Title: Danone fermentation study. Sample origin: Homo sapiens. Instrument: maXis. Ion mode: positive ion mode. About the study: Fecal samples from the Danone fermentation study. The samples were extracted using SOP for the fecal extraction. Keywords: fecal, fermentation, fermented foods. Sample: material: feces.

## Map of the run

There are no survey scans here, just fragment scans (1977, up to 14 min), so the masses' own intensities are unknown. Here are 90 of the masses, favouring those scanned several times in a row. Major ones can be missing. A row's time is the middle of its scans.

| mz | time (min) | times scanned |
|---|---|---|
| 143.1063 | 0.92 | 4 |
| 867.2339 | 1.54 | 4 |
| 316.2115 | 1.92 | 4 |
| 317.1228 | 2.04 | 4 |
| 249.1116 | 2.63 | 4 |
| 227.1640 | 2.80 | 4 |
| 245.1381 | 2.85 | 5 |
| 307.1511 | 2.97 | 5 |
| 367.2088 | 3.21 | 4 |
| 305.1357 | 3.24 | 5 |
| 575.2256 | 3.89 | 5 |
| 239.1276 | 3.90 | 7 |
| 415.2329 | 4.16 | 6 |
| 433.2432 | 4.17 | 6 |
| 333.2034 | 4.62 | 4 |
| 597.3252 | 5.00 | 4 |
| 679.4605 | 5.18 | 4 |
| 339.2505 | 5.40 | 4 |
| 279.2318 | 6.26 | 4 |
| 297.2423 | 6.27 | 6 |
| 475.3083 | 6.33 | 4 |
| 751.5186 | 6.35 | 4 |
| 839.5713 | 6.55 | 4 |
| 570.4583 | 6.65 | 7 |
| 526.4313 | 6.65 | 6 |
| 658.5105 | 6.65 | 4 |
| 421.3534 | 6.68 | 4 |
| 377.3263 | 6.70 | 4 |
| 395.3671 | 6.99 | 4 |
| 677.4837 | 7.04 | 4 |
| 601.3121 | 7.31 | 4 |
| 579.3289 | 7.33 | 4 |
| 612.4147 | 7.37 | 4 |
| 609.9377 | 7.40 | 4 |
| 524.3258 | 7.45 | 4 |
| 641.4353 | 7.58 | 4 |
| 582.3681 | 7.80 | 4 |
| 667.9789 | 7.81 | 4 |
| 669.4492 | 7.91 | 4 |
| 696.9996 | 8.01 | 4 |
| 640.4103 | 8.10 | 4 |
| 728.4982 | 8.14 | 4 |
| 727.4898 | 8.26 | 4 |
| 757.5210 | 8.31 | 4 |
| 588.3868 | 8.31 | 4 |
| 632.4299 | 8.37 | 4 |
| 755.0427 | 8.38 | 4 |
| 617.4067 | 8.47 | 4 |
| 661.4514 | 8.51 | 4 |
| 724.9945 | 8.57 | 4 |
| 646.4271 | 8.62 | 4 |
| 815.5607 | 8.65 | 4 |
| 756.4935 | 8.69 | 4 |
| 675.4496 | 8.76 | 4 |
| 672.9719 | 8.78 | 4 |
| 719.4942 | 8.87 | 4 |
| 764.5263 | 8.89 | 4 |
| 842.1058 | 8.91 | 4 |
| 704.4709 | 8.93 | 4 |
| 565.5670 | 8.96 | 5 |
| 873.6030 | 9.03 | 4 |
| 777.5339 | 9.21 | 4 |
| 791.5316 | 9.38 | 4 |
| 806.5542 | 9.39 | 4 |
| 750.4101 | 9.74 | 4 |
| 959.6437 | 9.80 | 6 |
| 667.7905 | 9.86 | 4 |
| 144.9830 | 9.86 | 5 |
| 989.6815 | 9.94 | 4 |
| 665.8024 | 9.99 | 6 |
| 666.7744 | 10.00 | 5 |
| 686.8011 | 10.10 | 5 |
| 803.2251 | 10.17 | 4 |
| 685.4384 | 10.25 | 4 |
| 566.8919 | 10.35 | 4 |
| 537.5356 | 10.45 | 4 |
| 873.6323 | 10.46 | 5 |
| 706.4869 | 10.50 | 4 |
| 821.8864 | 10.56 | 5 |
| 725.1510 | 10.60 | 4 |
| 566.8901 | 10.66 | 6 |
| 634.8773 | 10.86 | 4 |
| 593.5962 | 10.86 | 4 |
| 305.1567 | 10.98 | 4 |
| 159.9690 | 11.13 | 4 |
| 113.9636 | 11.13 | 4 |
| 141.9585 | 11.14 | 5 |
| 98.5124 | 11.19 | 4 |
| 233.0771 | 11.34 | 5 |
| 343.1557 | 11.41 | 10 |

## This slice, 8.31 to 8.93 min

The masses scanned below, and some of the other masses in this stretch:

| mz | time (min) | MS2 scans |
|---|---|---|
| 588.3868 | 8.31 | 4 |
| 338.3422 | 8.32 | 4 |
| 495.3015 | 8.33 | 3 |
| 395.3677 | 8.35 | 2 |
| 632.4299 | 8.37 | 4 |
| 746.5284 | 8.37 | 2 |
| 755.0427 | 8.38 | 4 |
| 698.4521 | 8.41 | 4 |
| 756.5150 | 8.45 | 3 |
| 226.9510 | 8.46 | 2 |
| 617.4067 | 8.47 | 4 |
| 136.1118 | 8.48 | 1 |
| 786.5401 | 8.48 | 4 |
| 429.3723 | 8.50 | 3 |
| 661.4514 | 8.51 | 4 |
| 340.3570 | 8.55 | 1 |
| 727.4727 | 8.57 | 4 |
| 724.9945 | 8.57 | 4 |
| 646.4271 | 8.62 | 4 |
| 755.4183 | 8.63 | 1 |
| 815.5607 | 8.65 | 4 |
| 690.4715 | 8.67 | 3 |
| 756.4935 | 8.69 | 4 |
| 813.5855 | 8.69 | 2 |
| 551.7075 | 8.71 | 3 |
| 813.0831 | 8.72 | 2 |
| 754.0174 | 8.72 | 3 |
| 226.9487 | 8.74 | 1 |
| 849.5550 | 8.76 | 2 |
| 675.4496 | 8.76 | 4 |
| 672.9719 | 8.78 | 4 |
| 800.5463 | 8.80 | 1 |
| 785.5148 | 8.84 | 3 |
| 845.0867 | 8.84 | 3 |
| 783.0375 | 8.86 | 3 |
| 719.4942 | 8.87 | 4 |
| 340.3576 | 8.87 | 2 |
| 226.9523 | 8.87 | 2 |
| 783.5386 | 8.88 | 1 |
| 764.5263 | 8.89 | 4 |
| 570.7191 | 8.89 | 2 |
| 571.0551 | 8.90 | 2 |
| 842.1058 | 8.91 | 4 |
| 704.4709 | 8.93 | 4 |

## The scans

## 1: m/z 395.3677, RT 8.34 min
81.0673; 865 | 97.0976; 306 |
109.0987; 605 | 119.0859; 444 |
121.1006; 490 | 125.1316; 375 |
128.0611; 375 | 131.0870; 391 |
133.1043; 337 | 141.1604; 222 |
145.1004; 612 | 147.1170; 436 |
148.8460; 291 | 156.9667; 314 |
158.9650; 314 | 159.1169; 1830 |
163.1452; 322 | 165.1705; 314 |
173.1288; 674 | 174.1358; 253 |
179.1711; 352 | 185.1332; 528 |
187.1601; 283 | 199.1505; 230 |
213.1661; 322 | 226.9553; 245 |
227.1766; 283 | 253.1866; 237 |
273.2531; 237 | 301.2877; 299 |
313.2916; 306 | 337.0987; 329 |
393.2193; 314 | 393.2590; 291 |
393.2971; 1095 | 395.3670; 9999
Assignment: Ion formula C29H47+; adduct and structure open. A better scan would help confirm this.

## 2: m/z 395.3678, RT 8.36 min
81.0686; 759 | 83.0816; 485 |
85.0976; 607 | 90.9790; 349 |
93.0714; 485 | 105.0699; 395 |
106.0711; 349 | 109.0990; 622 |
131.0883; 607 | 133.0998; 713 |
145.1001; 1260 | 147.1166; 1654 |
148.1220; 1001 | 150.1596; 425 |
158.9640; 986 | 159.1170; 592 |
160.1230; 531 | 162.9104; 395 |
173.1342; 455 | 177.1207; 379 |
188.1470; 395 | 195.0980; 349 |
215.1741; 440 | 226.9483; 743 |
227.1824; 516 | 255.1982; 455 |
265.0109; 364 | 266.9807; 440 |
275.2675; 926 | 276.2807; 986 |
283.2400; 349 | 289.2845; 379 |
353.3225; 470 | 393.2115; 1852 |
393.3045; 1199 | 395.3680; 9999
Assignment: Ion formula probably C29H47+. A better scan would help confirm this.

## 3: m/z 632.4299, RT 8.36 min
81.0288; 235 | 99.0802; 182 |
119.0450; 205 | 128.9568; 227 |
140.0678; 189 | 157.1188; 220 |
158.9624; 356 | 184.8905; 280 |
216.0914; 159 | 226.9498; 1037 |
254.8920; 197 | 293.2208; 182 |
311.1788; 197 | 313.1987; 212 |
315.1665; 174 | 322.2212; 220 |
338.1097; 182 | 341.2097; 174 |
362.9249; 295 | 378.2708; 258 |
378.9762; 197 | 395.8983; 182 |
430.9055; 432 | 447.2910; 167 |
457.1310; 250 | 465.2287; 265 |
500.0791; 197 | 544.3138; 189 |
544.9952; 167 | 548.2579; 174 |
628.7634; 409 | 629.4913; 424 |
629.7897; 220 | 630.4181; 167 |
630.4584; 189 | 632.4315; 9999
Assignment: Ion formula probably C33H63NO8P+. A better scan would help confirm this.

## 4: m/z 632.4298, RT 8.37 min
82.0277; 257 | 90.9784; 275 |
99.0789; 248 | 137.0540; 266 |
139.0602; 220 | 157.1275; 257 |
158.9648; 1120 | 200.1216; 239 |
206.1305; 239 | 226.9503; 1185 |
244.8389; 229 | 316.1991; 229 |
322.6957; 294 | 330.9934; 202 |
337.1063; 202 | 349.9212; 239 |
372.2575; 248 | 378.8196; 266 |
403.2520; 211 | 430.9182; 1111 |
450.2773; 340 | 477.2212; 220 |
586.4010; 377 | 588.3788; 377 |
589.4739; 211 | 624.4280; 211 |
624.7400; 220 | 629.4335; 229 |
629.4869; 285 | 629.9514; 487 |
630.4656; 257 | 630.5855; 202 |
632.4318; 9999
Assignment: Ion formula probably C33H63NO8P+. A better scan would help confirm this.

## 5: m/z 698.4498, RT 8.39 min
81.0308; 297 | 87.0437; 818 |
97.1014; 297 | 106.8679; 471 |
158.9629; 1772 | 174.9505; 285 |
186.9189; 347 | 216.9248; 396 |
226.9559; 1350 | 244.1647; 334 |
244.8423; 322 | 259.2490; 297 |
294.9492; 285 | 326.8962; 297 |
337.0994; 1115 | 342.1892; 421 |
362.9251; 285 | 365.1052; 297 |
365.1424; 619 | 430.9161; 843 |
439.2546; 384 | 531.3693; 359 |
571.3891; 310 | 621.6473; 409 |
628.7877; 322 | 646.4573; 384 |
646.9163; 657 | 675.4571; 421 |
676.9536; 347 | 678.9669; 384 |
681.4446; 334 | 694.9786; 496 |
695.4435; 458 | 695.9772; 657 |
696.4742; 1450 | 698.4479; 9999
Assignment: Low-mass fragments fit 97.1014 C7H13+, 87.0437 C4H7O2+.

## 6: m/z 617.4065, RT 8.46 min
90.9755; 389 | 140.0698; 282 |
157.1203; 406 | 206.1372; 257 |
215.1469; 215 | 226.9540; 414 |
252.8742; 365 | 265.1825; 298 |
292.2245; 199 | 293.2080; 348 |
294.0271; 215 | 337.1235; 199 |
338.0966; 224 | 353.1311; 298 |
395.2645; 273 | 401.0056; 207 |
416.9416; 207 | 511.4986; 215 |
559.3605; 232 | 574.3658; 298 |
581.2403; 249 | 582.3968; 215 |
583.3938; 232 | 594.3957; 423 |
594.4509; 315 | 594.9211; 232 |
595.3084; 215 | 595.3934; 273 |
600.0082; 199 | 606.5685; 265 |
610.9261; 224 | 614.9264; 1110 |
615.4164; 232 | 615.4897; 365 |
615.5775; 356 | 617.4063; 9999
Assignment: Ion formula probably C36H57O8+. A better scan would help confirm this.

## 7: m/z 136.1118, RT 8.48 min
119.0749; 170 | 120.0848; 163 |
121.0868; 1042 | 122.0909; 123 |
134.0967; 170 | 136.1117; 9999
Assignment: Ion formula C9H14N+; adduct and structure open. A better scan would help confirm this.

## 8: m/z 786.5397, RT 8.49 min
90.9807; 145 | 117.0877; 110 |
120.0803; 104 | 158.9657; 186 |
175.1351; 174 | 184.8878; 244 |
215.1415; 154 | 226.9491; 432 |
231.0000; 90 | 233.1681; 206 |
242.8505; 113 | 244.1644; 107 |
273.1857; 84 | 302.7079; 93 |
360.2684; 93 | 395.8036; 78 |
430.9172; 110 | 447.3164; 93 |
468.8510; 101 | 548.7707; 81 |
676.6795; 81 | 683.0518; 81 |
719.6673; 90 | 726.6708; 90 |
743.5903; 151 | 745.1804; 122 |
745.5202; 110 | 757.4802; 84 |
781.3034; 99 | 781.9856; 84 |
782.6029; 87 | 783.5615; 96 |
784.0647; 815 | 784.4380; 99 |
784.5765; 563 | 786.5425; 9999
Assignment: Ion formula probably C46H77NO7P+. A better scan would help confirm this.

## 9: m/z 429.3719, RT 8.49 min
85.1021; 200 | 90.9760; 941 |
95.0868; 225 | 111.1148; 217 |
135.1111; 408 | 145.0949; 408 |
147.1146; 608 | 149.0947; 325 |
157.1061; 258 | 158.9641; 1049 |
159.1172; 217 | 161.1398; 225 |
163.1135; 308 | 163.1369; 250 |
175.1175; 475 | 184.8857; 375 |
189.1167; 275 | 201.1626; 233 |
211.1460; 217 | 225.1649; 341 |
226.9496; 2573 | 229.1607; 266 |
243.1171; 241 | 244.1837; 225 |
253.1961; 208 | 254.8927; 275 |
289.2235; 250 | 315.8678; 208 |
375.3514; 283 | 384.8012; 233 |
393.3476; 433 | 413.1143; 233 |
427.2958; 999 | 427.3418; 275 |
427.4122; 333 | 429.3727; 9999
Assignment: Ion formula C29H49O2+; adduct and structure open. A better scan would help confirm this.

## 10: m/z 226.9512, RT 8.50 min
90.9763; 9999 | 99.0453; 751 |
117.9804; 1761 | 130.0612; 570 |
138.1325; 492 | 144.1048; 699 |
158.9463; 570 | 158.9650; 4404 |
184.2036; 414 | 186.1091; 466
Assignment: Likely salt cluster ion.

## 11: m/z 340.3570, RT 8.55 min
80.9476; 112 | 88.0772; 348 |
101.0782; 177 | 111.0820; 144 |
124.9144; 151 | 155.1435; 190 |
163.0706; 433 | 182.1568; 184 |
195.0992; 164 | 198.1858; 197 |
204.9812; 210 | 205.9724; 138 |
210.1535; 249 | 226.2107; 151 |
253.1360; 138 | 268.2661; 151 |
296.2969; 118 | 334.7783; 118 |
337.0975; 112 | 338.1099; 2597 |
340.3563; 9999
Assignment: Ion formula probably C22H46NO+. A better scan would help confirm this.

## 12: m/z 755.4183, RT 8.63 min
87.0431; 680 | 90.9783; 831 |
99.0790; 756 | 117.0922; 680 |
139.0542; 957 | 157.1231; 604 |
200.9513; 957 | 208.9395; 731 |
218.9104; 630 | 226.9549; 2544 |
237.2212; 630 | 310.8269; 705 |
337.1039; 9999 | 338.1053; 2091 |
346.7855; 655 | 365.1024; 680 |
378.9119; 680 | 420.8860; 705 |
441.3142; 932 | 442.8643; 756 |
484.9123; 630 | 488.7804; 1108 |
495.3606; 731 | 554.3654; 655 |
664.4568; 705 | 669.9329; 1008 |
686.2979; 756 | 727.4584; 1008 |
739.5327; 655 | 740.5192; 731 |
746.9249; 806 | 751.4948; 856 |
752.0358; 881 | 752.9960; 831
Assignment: Ion formula probably C39H63O14+. A better scan would help confirm this.

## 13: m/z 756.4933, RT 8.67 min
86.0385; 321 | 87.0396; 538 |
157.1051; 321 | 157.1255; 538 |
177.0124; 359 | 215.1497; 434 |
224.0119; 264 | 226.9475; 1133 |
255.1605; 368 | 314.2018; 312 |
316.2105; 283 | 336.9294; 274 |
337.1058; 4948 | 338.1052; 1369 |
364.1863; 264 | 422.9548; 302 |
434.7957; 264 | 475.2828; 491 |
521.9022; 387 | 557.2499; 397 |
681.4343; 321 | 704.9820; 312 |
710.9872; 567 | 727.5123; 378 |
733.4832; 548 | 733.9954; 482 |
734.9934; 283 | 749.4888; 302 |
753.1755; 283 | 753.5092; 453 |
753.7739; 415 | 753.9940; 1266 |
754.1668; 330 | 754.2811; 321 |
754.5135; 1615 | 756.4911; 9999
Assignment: Ion formula probably C40H70NO12+. A better scan would help confirm this.

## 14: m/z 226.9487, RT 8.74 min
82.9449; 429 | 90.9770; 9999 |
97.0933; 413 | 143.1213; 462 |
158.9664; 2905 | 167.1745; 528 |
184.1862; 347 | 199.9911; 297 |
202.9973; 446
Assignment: Likely salt cluster ion.

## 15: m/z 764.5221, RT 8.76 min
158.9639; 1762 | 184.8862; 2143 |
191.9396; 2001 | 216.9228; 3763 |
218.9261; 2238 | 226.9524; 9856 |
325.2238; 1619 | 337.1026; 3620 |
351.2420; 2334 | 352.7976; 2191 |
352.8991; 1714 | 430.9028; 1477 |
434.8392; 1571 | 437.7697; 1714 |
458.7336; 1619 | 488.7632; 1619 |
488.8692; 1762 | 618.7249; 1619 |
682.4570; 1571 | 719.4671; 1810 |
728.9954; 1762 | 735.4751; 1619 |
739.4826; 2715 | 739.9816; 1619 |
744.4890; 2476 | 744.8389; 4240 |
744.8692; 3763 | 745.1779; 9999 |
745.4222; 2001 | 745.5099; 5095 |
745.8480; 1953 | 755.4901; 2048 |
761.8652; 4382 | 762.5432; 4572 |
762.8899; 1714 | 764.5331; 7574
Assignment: Ion formula probably C43H75NO8P+.

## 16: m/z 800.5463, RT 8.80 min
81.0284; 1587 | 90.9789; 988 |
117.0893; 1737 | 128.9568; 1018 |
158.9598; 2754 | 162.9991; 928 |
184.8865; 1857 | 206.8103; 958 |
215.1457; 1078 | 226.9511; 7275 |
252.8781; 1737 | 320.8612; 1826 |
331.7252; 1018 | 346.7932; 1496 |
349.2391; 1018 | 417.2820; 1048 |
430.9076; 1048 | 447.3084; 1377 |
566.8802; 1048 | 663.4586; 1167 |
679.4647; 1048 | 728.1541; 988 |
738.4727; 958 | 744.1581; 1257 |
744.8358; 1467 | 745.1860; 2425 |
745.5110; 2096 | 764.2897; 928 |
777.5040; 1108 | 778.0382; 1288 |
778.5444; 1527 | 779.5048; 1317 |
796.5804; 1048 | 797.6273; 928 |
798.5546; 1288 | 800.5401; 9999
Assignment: Ion formula probably C43H79NO10P+. A better scan would help confirm this.

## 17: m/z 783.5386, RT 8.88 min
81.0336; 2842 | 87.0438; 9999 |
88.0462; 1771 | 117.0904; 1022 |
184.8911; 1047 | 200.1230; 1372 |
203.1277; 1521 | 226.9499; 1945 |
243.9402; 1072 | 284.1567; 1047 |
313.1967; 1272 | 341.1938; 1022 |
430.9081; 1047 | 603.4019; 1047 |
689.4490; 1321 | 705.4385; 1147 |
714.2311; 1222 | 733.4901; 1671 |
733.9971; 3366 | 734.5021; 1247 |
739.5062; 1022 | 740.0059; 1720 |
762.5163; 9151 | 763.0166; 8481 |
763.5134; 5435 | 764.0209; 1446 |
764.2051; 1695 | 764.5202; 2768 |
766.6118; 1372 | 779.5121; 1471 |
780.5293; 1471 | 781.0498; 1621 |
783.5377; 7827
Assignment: Low-mass fragments fit 87.0438 C4H7O2+, 81.0336 C5H5O+.

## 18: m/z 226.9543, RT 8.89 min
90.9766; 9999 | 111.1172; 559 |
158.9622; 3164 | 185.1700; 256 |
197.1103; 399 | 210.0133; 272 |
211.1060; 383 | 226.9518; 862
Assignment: Likely salt cluster ion.

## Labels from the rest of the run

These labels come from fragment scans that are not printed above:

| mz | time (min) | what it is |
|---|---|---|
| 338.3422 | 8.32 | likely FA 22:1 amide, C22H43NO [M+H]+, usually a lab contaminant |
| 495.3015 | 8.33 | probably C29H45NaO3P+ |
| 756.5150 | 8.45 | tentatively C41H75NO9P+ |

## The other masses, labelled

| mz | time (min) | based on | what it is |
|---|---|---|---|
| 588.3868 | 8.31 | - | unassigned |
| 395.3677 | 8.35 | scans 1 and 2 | probably C29H47+ |
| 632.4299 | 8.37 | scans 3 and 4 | tentatively C33H63NO8P+ |
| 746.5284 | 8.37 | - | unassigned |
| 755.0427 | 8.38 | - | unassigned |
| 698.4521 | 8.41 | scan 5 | unassigned |
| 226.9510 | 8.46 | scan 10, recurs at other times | probably a salt cluster ion (perhaps background, or a peak's tail) |
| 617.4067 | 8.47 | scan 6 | tentatively C36H57O8+ |
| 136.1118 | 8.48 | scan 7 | probably C9H14N+ |
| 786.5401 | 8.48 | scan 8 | tentatively C46H77NO7P+ |
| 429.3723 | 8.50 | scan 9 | probably C29H49O2+ |
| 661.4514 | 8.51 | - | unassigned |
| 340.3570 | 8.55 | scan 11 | tentatively C22H46NO+ |
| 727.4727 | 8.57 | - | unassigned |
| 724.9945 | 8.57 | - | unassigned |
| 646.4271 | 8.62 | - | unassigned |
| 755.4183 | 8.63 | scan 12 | tentatively C39H63O14+ |
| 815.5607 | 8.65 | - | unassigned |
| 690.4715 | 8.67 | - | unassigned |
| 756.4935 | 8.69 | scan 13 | tentatively C40H70NO12+ |
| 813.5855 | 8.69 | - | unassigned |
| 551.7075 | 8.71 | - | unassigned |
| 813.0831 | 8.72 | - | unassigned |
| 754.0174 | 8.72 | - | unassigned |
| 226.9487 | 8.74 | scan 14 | probably a salt cluster ion |
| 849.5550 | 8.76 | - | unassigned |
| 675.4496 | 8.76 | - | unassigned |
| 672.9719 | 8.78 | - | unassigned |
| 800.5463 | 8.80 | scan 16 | tentatively C43H79NO10P+ |
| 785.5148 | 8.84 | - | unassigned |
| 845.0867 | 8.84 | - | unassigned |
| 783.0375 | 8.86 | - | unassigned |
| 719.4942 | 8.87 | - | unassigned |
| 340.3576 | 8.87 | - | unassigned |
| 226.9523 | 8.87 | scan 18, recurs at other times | probably a salt cluster ion (perhaps background, or a peak's tail) |
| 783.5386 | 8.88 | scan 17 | unassigned |
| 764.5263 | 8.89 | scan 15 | tentatively C43H75NO8P+ |
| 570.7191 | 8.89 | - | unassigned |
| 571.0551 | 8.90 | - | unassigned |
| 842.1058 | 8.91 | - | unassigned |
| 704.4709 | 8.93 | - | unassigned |